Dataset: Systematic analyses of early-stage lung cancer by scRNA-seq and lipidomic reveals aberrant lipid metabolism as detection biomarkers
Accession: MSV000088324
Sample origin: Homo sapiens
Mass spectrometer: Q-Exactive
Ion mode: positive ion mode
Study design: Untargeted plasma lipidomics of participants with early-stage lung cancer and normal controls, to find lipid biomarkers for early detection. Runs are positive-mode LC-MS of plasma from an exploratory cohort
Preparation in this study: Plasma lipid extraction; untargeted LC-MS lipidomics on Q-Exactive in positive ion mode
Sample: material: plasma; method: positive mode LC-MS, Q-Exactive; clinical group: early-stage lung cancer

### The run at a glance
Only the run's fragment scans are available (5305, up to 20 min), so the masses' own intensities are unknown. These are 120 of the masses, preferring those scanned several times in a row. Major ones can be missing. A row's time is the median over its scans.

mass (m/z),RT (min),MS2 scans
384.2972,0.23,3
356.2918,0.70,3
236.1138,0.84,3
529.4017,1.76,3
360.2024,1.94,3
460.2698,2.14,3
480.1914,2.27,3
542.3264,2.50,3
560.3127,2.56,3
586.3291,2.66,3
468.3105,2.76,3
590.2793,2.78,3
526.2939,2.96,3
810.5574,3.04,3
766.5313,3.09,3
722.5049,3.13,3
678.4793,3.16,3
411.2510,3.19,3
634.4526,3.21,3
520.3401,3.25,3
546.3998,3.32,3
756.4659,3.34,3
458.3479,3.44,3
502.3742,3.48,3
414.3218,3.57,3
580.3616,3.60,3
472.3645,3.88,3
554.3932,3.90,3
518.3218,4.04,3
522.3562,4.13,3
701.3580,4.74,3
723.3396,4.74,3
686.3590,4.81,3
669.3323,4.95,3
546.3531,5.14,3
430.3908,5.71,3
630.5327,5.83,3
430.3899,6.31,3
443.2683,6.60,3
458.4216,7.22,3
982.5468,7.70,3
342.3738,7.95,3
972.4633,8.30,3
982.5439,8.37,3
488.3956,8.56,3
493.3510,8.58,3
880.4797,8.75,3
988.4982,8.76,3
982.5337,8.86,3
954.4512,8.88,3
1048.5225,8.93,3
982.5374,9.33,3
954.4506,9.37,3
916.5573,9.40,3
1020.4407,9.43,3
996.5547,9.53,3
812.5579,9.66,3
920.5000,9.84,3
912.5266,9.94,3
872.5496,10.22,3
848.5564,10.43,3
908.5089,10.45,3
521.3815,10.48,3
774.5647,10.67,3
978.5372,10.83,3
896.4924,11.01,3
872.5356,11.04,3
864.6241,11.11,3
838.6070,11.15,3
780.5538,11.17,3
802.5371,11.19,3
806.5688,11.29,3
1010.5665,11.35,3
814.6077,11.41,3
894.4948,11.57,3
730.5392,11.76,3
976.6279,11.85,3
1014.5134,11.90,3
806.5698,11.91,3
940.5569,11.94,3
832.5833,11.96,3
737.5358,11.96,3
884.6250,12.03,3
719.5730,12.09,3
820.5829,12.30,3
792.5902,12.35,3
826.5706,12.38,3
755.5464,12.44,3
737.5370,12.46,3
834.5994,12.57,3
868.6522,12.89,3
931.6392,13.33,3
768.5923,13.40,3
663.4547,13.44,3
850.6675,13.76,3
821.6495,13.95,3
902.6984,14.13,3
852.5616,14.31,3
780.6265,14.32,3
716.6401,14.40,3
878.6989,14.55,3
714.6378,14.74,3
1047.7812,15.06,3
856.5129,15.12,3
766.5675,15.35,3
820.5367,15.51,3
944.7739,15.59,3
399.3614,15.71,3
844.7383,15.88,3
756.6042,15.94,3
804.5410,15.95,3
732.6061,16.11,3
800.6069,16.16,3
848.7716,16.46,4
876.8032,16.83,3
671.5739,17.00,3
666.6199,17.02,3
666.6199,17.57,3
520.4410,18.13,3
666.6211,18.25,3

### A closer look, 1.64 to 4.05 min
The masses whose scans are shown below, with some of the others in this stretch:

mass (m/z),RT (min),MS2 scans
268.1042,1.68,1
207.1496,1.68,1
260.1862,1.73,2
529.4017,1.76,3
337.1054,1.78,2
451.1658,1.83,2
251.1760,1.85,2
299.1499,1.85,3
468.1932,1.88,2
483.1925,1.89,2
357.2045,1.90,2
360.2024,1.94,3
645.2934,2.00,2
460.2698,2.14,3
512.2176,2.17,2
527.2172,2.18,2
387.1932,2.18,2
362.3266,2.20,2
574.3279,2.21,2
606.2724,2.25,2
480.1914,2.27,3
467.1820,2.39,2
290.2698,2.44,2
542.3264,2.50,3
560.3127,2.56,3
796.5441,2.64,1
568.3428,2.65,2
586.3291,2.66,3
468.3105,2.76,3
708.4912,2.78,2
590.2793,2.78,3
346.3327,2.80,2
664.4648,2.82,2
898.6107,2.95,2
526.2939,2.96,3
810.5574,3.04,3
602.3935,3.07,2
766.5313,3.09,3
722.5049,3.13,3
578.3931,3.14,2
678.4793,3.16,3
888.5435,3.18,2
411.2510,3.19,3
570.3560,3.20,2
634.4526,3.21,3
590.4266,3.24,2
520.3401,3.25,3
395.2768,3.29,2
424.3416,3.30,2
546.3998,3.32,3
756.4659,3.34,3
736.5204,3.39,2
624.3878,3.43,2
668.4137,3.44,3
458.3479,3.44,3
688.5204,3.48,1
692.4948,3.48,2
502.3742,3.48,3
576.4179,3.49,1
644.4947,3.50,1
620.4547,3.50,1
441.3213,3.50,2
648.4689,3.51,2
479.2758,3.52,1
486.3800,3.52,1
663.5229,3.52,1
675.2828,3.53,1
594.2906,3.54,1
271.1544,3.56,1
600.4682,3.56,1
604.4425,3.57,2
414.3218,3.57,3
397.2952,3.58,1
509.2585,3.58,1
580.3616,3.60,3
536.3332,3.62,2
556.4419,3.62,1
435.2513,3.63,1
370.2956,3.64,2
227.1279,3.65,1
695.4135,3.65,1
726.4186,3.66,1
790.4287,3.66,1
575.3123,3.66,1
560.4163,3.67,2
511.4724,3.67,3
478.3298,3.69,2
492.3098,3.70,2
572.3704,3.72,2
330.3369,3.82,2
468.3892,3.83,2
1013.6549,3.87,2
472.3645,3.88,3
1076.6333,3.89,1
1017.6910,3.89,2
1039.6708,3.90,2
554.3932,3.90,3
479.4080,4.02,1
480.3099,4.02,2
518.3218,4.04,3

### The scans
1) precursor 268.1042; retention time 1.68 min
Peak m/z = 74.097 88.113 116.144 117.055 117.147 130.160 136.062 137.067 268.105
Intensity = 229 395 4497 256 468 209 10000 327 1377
C10H14N5O4+; most likely C10H13N5O4 as [M+H]+. No structure assigned. (p = 0.96). Class: Purine nucleosides.
Fragment ions: 268.105: C10H14N5O4+ precursor; 136.062: C5H6N5+
Ranked candidates for C10H13N5O4 [M+H]+: Adenosine, Nc1ncnc2c1ncn2C1OC(CO)C(O)C1O (0.33); none of these (0.67)

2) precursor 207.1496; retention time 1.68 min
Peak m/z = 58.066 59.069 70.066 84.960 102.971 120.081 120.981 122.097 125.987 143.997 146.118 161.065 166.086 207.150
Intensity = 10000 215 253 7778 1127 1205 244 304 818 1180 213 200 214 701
C12H19N2O+; most likely C12H18N2O as [M+H]+. No structure assigned. (p = 0.94).
Fragment ions: 207.150: C12H19N2O+ precursor; 120.081: C8H10N+; 58.066: C3H8N+
Ranked candidates for C12H18N2O [M+H]+: Norlidocaine, CCNCC(=O)Nc1c(C)cccc1C (0.23); 2-amino-2',6'-butyroxylidide, CCC(N)C(=O)Nc1c(C)cccc1C (0.04); 2-(dimethylamino)-N-(2,6-dimethylphenyl)acetamide, Cc1cccc(C)c1NC(=O)CN(C)C (0.04); none of these (0.69)

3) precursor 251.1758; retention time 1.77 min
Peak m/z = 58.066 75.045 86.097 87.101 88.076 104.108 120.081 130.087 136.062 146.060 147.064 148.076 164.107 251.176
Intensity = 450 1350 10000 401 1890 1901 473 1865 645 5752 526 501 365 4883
C14H23N2O2+; most likely C14H22N2O2 as [M+H]+. No structure assigned. (p = 0.79).
Fragment ions: 251.176: C14H23N2O2+ precursor; 148.076: C9H10NO+; 130.087: C6H12NO2+; 120.081: C8H10N+; 104.108: C5H14NO+; 88.076: C4H10NO+; 86.097: C5H12N+; 75.045: C3H7O2+; 58.066: C3H8N+
Ranked candidates for C14H22N2O2 [M+H]+: Lidocaine-N-Oxide, CC[N+]([O-])(CC)CC(=O)Nc1c(C)cccc1C (0.31); none of these (0.69)

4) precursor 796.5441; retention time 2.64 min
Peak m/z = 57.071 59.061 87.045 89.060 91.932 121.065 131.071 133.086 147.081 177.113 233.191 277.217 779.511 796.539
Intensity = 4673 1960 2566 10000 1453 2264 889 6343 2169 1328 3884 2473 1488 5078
C40H78NO14+; most likely C40H74O14 as [M+NH4]+. No structure assigned. (p = 0.95). Class: Benzene and substituted derivatives.
Fragment ions: 796.539: C40H78NO14+ precursor; 277.217: C18H29O2+; 233.191: C16H25O+; 177.113: C8H17O4+; 147.081: C10H11O+; 133.086: C6H13O3+; 131.071: C6H11O3+; 121.065: C8H9O+; 89.060: C4H9O2+; 87.045: C4H7O2+; 57.071: C4H9+
Ranked candidates for C40H74O14 [M+NH4]+: Triton X-100.13, CC(C)(C)CC(C)(C)c1ccc(OCCOCCOCCOCCOCCOCCOCCOCCOCCOCCOCCOCCOCCO)cc1 (0.48); CCCCCCCCc1ccc(OCCOCCOCCOCCOCCOCCOCCOCCOCCOCCOCCOCCOCCO)cc1 (0.15); none of these (0.37)

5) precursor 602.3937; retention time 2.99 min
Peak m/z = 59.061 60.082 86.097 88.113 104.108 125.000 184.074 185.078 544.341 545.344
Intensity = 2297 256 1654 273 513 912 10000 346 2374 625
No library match. Formula: undetermined. Small ions: 104.108 C5H14NO+, 86.097 C5H12N+, 59.061 C2H7N2+.

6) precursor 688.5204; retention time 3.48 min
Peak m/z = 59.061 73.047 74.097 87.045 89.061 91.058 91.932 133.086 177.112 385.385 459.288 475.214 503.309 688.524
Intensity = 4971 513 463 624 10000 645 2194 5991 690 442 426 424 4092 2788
C34H74NO12+; most likely C34H70O12 as [M+NH4]+. No structure assigned. (p = 0.84). Class: Organooxygen compounds.
Fragment ions: 688.524: C34H74NO12+ precursor; 503.309: C22H47O12+; 177.112: C8H17O4+; 133.086: C6H13O3+; 89.061: C4H9O2+; 87.045: C4H7O2+
Ranked candidates for C34H70O12 [M+NH4]+: CCCCCCCCCCCCOCCOCCOCCOCCOCCOCCOCCOCCOCCOCCOCCO (0.36); CCCCCCCCCCC(C)OCCOCCOCCOCCOCCOCCOCCOCCOCCOCCOCCO (in silico) (0.04); none of these (0.60)

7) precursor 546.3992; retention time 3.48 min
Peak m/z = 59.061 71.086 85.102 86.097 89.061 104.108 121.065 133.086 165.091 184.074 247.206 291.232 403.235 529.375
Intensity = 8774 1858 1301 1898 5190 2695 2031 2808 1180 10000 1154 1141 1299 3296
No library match. Formula: undetermined. Precursor loses NH3 to 529.375. Small ions: 104.108 C5H14NO+, 89.061 C4H9O2+, 86.097 C5H12N+, 85.102 C6H13+, 71.086 C5H11+, 59.061 C2H7N2+. Commonly read as 104.108 (choline), 89.061 (polyethylene glycol unit), though other structures fit.

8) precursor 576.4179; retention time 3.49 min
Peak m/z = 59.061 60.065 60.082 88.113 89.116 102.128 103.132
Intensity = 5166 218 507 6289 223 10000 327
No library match. Formula: undetermined. Small ions: 102.128 C6H16N+, 88.113 C5H14N+, 60.082 C3H10N+, 59.061 C2H7N2+.

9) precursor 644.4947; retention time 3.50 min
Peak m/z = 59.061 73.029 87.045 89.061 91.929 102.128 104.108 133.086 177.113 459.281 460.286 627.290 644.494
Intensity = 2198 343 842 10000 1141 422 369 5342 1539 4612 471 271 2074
C32H70NO11+; most likely C32H66O11 as [M+NH4]+. No structure assigned. (p = 0.87). Class: Organooxygen compounds.
Fragment ions: 644.494: C32H70NO11+ precursor; 459.281: C20H43O11+; 177.113: C8H17O4+; 133.086: C6H13O3+; 89.061: C4H9O2+; 87.045: C4H7O2+
Ranked candidates for C32H66O11 [M+NH4]+: CCCCCCCCCCCCOCCOCCOCCOCCOCCOCCOCCOCCOCCOCCO (0.37); CC(C)CC(C)CC(CC(C)C)OCCOCCOCCOCCOCCOCCOCCOCCOCCOCCO (0.06); CCCCCCCCCCC(C)OCCOCCOCCOCCOCCOCCOCCOCCOCCOCCO (in silico) (0.04); none of these (0.53)

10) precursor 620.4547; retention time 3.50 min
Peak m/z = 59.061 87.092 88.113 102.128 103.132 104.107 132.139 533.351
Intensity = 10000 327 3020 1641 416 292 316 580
Best ion formula, uncertain: C33H64NO9+. What was isolated is the M+2 isotope of that ion.

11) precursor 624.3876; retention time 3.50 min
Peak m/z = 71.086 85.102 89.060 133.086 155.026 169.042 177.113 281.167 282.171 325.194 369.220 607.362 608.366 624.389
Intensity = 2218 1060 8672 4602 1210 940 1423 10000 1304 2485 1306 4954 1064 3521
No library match. Tentative formulas, best first: C30H59NO10P+, score 0.53; C32H54N3O9+, score 0.24. If C30H59NO10P+: assigned product ions: 607.362 C30H56O10P+, 325.194 C18H30O3P+, 177.113 C8H17O4+, 133.086 C6H13O3+, 89.060 C4H9O2+, 85.102 C6H13+, 71.086 C5H11+. Precursor loses NH3 to 607.362.

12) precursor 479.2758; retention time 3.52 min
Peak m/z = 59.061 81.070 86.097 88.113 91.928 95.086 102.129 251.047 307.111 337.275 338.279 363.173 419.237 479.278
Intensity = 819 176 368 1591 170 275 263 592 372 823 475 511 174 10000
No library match. Formula: undetermined. Small ions: 102.129 C6H16N+, 95.086 C7H11+, 88.113 C5H14N+, 86.097 C5H12N+, 81.070 C6H9+, 59.061 C2H7N2+. Commonly read as 86.097 (leucine or isoleucine immonium), though other structures fit.

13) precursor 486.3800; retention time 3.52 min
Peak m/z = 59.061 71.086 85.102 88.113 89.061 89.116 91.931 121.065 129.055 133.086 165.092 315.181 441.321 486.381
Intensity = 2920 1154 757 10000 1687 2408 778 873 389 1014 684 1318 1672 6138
Best ion formula, uncertain: C27H52NO6+. (p = 0.58).
Fragment ions: 486.381: C27H52NO6+ precursor; 441.321: C25H45O6+; 315.181: C16H27O6+; 165.092: C10H13O2+; 121.065: C8H9O+; 85.102: C6H13+; 71.086: C5H11+

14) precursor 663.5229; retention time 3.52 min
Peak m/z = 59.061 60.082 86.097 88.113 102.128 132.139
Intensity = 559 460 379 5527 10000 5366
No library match. Formula: undetermined. Small ions: 132.139 C7H18NO+, 102.128 C6H16N+, 88.113 C5H14N+, 59.061 C2H7N2+.

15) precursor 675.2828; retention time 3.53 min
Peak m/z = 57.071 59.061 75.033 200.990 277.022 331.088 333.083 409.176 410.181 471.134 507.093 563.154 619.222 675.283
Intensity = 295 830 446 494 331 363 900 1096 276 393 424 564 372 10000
Best ion formula, uncertain: C33H50NaO9P2+. This ion alone may not settle the call. (p = 0.73).
Fragment ions: 675.283: C33H50NaO9P2+ precursor; 619.222: C29H42NaO9P2+; 507.093: C21H26NaO9P2+; 57.071: C4H9+

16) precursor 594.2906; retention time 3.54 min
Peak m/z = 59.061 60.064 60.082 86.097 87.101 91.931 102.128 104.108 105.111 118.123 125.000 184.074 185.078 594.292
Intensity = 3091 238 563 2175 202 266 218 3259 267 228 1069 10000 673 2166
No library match. Formula: undetermined. Small ions: 104.108 C5H14NO+, 86.097 C5H12N+, 60.082 C3H10N+, 59.061 C2H7N2+. Commonly read as 104.108 (choline), though other structures fit.

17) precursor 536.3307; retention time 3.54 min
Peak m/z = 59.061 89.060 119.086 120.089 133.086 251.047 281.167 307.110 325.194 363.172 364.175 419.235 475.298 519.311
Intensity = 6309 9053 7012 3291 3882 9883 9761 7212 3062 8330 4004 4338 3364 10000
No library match. Formula: undetermined. Small ions: 119.086 C9H11+, 89.060 C4H9O2+, 59.061 C2H7N2+. Commonly read as 89.060 (polyethylene glycol unit), though other structures fit.

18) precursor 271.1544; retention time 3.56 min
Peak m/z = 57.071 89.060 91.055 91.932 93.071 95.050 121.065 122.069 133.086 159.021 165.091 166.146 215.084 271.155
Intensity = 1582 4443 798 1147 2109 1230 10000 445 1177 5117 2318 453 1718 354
[M+H]+ of C14H22O5; best candidate, uncertain: 2-[2-[2-(2-phenoxyethoxy)ethoxy]ethoxy]ethanol, OCCOCCOCCOCCOc1ccccc1. (p = 0.70). Class: Phenol ethers.
Fragment ions: 271.155: C14H23O5+ precursor; 165.091: C10H13O2+; 133.086: C6H13O3+; 121.065: C8H9O+; 95.050: C6H7O+; 93.071: C7H9+; 91.055: C7H7+; 89.060: C4H9O2+; 57.071: C4H9+
Ranked candidates for C14H22O5 [M+H]+: 2-[2-[2-(2-phenoxyethoxy)ethoxy]ethoxy]ethanol, OCCOCCOCCOCCOc1ccccc1 (0.70); none of these (0.30)

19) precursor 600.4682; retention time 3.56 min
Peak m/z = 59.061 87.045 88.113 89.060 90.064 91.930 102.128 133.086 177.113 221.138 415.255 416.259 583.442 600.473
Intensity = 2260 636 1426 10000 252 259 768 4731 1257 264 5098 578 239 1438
Likely Polidocanol, CCCCCCCCCCCCOCCOCCOCCOCCOCCOCCOCCOCCOCCO or a close isomer (C30H62O10, [M+NH4]+). (p = 0.84). Class: Organooxygen compounds.
Fragment ions: 600.473: C30H66NO10+ precursor; 415.255: C18H39O10+; 177.113: C8H17O4+; 133.086: C6H13O3+; 89.060: C4H9O2+; 87.045: C4H7O2+

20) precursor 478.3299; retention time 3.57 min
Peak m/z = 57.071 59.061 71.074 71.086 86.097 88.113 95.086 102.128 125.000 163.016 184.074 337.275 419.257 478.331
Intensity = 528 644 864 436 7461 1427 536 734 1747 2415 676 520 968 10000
Probably LPC 16:0, C24H50NO7P, as [M+H-H2O]+. (p = 0.80).
Fragment ions: 478.331: C24H49NO6P+ precursor; 419.257: C21H40O6P+; 337.275: C21H37O3+; 163.016: C5H8O4P+; 125.000: C2H6O4P+; 102.128: C6H16N+; 95.086: C7H11+; 88.113: C5H14N+; 86.097: C5H12N+; 71.086: C5H11+; 57.071: C4H9+

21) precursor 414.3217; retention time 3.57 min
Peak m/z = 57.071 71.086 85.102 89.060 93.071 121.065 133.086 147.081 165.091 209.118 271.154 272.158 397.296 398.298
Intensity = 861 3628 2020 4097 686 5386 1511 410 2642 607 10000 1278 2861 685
C23H44NO5+; most likely C23H40O5 as [M+NH4]+. No structure assigned. (p = 0.97).
Fragment ions: 397.296: C23H41O5+; 271.154: C14H23O5+; 209.118: C12H17O3+; 165.091: C10H13O2+; 147.081: C10H11O+; 121.065: C8H9O+; 93.071: C7H9+; 85.102: C6H13+; 71.086: C5H11+; 57.071: C4H9+

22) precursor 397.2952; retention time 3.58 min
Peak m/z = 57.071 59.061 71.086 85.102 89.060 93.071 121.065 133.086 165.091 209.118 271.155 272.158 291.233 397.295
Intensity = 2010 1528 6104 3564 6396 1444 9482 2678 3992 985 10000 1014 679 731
Comes out with scan 21, and the two masses fit one molecule, C23H40O5, as [M+NH4]+ there and [M+H]+ here. So this ion is probably C23H41O5+.
Fragment ions: 397.295: C23H41O5+ precursor; 291.233: C19H31O2+; 271.155: C14H23O5+; 209.118: C12H17O3+; 165.091: C10H13O2+; 121.065: C8H9O+; 93.071: C7H9+; 85.102: C6H13+; 71.086: C5H11+; 57.071: C4H9+
Ranked candidates for C23H40O5 [M+H]+: CCCCCCC(C)(C)c1ccc(OCCOCCOCCOCCO)cc1 (0.08); nonoxynol 4, CCCCCCCCCc1ccc(OCCOCCOCCOCCO)cc1 (0.07); none of these (0.85)

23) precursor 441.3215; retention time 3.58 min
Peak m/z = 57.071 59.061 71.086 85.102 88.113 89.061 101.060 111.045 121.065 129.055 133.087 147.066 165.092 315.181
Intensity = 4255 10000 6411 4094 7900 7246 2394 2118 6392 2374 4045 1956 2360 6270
Composition C25H45O6+; not identified further. (p = 0.99). Class: Benzene and substituted derivatives.
Fragment ions: 315.181: C16H27O6+; 165.092: C10H13O2+; 147.066: C6H11O4+; 129.055: C6H9O3+; 121.065: C8H9O+; 111.045: C6H7O2+; 101.060: C5H9O2+; 85.102: C6H13+; 71.086: C5H11+; 57.071: C4H9+

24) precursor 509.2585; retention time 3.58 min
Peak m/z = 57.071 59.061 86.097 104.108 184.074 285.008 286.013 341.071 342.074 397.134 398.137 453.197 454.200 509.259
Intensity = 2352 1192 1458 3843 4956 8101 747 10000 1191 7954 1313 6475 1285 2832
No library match. Formula: undetermined. Precursor loses C4H8 to 453.197. Small ions: 104.108 C5H14NO+, 86.097 C5H12N+, 59.061 C2H7N2+, 57.071 C4H9+. Commonly read as 104.108 (choline), though other structures fit.

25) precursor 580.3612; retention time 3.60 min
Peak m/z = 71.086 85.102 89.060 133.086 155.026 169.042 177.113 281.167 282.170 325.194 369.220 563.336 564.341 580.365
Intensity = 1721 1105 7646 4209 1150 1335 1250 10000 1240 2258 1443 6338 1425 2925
Best ion formula, uncertain: C29H55ClNO8+. (p = 0.64).
Fragment ions: 580.365: C29H55ClNO8+ precursor; 563.336: C29H52ClO8+; 281.167: C17H26ClO+; 169.042: C9H10ClO+; 155.026: C8H8ClO+; 85.102: C6H13+; 71.086: C5H11+
Ranked candidates for C29H51ClO8 [M+NH4]+: CCCCCCCCCc1ccc(OCCOCCOCCOCCOCCOCCOCCO)c(Cl)c1 (in silico) (0.18); none of these (0.82)

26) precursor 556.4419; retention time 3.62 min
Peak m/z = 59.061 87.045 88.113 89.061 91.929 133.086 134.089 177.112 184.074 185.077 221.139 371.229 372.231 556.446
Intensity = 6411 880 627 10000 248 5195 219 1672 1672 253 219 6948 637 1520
[M+NH4]+ of C28H58O9; a weak lead is Octaethylene glycol monododecyl ether, CCCCCCCCCCCCOCCOCCOCCOCCOCCOCCOCCOCCO or something close to it. (p = 0.70). Class: Organooxygen compounds.
Fragment ions: 556.446: C28H62NO9+ precursor; 371.229: C16H35O9+; 177.112: C8H17O4+; 133.086: C6H13O3+; 89.061: C4H9O2+; 87.045: C4H7O2+

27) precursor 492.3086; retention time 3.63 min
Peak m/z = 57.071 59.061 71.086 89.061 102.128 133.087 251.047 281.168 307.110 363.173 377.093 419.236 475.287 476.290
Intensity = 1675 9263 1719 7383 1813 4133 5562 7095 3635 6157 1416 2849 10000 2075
Best ion formula, uncertain: C25H47ClNO6+. (p = 0.69).
Fragment ions: 475.287: C25H44ClO6+; 251.047: C13H12ClO3+; 71.086: C5H11+; 57.071: C4H9+
Ranked candidates for C25H43ClO6 [M+NH4]+: CCCCCCCCCc1ccc(OCCOCCOCCOCCOCCO)c(Cl)c1 (in silico) (0.07); CCCCCCC(C)(C)c1ccc(OCCOCCOCCOCCOCCO)c(Cl)c1 (in silico) (0.05); none of these (0.88)

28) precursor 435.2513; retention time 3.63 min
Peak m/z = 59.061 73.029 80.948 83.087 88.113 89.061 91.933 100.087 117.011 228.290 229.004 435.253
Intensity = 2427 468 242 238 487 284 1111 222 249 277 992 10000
Elutes with scan 21, and together they fit one molecule, C23H40O5, as [M+NH4]+ there and [M+K]+ here. Going by this scan only: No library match. Formula: undetermined. Small ions: 89.061 C4H9O2+, 88.113 C5H14N+, 83.087 C6H11+, 73.029 C3H5O2+, 59.061 C2H7N2+.

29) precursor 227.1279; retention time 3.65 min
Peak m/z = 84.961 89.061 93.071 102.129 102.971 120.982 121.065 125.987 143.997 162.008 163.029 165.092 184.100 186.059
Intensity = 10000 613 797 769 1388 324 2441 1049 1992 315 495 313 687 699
Best ion formula, uncertain: C12H19O4+. May be an in-source fragment. Some main peaks are unassigned, so the spectrum may be mixed.

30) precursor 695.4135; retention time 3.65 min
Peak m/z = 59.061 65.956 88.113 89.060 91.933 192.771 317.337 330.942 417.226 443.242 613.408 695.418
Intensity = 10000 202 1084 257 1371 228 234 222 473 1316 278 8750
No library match. Formula: undetermined. Small ions: 88.113 C5H14N+, 59.061 C2H7N2+.

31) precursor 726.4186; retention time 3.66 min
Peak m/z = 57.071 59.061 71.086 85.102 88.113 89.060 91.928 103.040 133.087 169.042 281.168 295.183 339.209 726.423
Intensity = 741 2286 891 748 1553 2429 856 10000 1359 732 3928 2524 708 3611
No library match. Formula: undetermined. Small ions: 103.040 C4H7O3+, 89.060 C4H9O2+, 88.113 C5H14N+, 85.102 C6H13+, 71.086 C5H11+, 59.061 C2H7N2+, 57.071 C4H9+. Commonly read as 89.060 (polyethylene glycol unit), though other structures fit.

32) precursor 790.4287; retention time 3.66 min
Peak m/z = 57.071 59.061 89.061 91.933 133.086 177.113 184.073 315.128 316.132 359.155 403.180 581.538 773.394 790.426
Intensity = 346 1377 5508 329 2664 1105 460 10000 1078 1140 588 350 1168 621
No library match. Formula: undetermined. Small ions: 89.061 C4H9O2+, 59.061 C2H7N2+. Commonly read as 89.061 (polyethylene glycol unit), though other structures fit.

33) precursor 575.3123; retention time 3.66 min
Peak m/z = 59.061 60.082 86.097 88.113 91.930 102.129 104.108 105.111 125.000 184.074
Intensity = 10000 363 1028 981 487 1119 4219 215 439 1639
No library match. Formula: undetermined. Small ions: 104.108 C5H14NO+, 102.129 C6H16N+, 88.113 C5H14N+, 86.097 C5H12N+, 59.061 C2H7N2+. Commonly read as 104.108 (choline), though other structures fit.

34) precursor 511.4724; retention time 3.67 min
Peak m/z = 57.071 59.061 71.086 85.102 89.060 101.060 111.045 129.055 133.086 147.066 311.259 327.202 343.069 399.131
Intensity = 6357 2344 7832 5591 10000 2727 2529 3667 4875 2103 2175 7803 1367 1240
Best ion formula, uncertain: C32H63O4+. (p = 0.83). Class: Fatty Acyls.
Fragment ions: 311.259: C19H35O3+; 147.066: C6H11O4+; 129.055: C6H9O3+; 111.045: C6H7O2+; 101.060: C5H9O2+; 85.102: C6H13+; 71.086: C5H11+; 57.071: C4H9+

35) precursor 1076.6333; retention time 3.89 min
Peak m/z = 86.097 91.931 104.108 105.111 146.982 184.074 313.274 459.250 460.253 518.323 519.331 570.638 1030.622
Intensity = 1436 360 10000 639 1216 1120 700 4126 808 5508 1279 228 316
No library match. Formula: undetermined. Small ions: 104.108 C5H14NO+, 86.097 C5H12N+. Commonly read as 104.108 (choline), though other structures fit.

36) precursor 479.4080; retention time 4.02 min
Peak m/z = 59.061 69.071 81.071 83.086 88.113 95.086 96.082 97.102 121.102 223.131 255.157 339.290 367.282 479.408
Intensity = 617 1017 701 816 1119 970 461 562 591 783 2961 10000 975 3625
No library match. Formula: undetermined. Small ions: 121.102 C9H13+, 97.102 C7H13+, 95.086 C7H11+, 88.113 C5H14N+, 83.086 C6H11+, 81.071 C6H9+, 69.071 C5H9+, 59.061 C2H7N2+.

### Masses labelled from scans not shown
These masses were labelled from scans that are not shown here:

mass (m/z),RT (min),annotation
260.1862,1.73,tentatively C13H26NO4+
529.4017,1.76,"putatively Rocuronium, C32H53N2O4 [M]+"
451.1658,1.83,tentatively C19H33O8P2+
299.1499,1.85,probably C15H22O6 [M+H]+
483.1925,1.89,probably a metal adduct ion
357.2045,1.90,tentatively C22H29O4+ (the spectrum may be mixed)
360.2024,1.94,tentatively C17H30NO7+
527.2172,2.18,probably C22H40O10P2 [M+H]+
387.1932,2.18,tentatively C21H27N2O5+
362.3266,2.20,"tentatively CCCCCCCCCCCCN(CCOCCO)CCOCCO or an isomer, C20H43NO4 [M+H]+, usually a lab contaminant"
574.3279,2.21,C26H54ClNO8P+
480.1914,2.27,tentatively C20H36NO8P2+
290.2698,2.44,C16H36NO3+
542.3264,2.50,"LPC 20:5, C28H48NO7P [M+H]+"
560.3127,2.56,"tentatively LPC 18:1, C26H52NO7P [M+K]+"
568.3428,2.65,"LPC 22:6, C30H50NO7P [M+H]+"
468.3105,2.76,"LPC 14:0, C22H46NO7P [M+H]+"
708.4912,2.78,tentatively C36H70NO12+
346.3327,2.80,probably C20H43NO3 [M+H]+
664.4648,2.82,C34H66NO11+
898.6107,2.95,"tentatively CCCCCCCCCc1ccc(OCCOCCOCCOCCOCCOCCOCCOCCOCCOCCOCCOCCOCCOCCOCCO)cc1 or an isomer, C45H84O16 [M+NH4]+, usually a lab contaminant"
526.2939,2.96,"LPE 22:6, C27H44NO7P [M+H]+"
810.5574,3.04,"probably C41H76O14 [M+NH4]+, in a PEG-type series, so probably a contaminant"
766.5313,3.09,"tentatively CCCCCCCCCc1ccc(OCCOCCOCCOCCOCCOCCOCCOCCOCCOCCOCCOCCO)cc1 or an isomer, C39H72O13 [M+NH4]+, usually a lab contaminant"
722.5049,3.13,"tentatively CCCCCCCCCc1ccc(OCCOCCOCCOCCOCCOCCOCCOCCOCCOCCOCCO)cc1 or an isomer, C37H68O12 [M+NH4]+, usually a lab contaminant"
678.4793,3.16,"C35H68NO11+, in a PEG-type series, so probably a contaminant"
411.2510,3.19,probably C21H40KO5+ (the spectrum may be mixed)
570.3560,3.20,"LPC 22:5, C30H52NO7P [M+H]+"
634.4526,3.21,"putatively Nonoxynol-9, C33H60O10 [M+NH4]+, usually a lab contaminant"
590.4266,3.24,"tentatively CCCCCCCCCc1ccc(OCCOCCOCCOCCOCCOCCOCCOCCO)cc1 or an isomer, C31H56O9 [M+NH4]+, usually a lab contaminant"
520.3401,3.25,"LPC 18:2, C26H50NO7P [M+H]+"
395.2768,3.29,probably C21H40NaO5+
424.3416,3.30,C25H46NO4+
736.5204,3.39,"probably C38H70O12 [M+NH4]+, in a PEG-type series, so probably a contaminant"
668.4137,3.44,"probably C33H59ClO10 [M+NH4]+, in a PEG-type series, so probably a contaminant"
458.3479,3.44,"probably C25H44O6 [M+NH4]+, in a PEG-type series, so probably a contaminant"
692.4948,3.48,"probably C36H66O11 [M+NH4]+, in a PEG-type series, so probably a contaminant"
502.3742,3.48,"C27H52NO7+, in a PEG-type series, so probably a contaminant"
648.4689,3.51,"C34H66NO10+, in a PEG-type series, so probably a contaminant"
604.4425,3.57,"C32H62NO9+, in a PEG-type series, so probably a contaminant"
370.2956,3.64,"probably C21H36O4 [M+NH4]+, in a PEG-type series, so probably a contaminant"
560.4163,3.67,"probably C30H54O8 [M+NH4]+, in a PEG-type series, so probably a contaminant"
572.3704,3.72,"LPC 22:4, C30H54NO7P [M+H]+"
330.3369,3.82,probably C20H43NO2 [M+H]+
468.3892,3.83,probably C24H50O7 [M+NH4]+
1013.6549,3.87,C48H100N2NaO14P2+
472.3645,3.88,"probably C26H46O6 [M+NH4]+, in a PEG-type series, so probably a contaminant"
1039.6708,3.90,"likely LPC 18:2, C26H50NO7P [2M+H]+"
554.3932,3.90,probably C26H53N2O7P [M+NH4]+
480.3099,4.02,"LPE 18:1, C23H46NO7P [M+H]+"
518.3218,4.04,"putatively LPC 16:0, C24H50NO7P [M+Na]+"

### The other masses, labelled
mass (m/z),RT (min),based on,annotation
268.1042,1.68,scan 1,probably C10H13N5O4 [M+H]+
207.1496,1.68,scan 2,probably C12H18N2O [M+H]+
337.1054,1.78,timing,probably [M+K]+ of the molecule that gives 299.1499 (C15H22O6)
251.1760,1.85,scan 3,probably C14H22N2O2 [M+H]+
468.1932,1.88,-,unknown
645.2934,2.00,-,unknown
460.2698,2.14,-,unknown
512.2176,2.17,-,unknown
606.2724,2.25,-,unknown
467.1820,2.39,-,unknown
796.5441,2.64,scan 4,probably C40H74O14 [M+NH4]+
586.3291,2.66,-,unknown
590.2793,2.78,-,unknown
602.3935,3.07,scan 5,unknown
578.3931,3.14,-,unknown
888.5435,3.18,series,"likely a PEG-type polymer or detergent, one of a series 44.026 Da apart in neutral mass"
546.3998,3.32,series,"likely a PEG-type polymer or detergent, one of a series 44.026 Da apart in neutral mass"
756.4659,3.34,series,"likely a PEG-type polymer or detergent, one of a series 44.026 Da apart in neutral mass"
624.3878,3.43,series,"likely a PEG-type polymer or detergent, one of a series 44.026 Da apart in neutral mass"
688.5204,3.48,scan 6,probably C34H70O12 [M+NH4]+
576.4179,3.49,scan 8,unknown
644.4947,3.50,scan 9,probably C32H66O11 [M+NH4]+
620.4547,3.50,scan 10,perhaps an isotope peak of C33H64NO9+
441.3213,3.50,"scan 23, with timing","probably [M+H]+ of the molecule that gives 458.3479 (C25H44O6), in a PEG-type series, so probably a contaminant"
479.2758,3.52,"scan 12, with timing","probably [M+K]+ of the molecule that gives 458.3479 (C25H44O6), in a PEG-type series, so probably a contaminant"
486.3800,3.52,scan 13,tentatively C27H52NO6+
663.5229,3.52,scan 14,unknown
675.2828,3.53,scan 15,tentatively C33H50NaO9P2+
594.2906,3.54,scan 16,unknown
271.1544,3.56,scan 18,"tentatively 2-[2-[2-(2-phenoxyethoxy)ethoxy]ethoxy]ethanol, C14H22O5 [M+H]+, usually a lab contaminant"
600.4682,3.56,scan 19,"likely Polidocanol or an isomer, C30H62O10 [M+NH4]+, usually a lab contaminant"
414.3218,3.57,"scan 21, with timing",probably [M+NH4]+ of the molecule that gives 397.2952 (C23H40O5)
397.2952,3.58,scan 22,probably C23H40O5 [M+H]+
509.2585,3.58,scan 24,unknown
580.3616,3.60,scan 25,"tentatively C29H55ClNO8+, in a PEG-type series, so probably a contaminant"
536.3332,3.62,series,"likely a PEG-type polymer or detergent, one of a series 44.026 Da apart in neutral mass"
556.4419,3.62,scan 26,"tentatively Octaethylene glycol monododecyl ether or an isomer, C28H58O9 [M+NH4]+, usually a lab contaminant"
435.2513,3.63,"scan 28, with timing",probably [M+K]+ of the molecule that gives 397.2952 (C23H40O5)
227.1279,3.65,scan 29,tentatively C12H19O4+ (the spectrum may be mixed)
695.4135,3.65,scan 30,unknown
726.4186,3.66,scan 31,unknown
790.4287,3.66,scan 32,unknown
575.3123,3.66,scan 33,unknown
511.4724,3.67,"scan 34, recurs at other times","tentatively C32H63O4+ (perhaps background, or a peak's tail)"
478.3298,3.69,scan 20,"likely LPC 16:0, C24H50NO7P [M+H-H2O]+"
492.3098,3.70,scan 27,"tentatively C25H47ClNO6+, in a PEG-type series, so probably a contaminant"
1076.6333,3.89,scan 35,unknown
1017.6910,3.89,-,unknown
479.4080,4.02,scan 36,unknown

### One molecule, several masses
- At 1.85 min, 2 masses probably come from one molecule, C15H22O6: 299.1499 [M+H]+ and 337.1054 [M+K]+.
- At 3.44 min, 3 masses probably come from one molecule, C25H44O6, in a PEG-type series, so probably a contaminant: 458.3479 [M+NH4]+, 441.3213 [M+H]+ and 479.2758 [M+K]+.
- At 3.58 min, 3 masses probably come from one molecule, C23H40O5: 397.2952 [M+H]+, 414.3218 [M+NH4]+ and 435.2513 [M+K]+.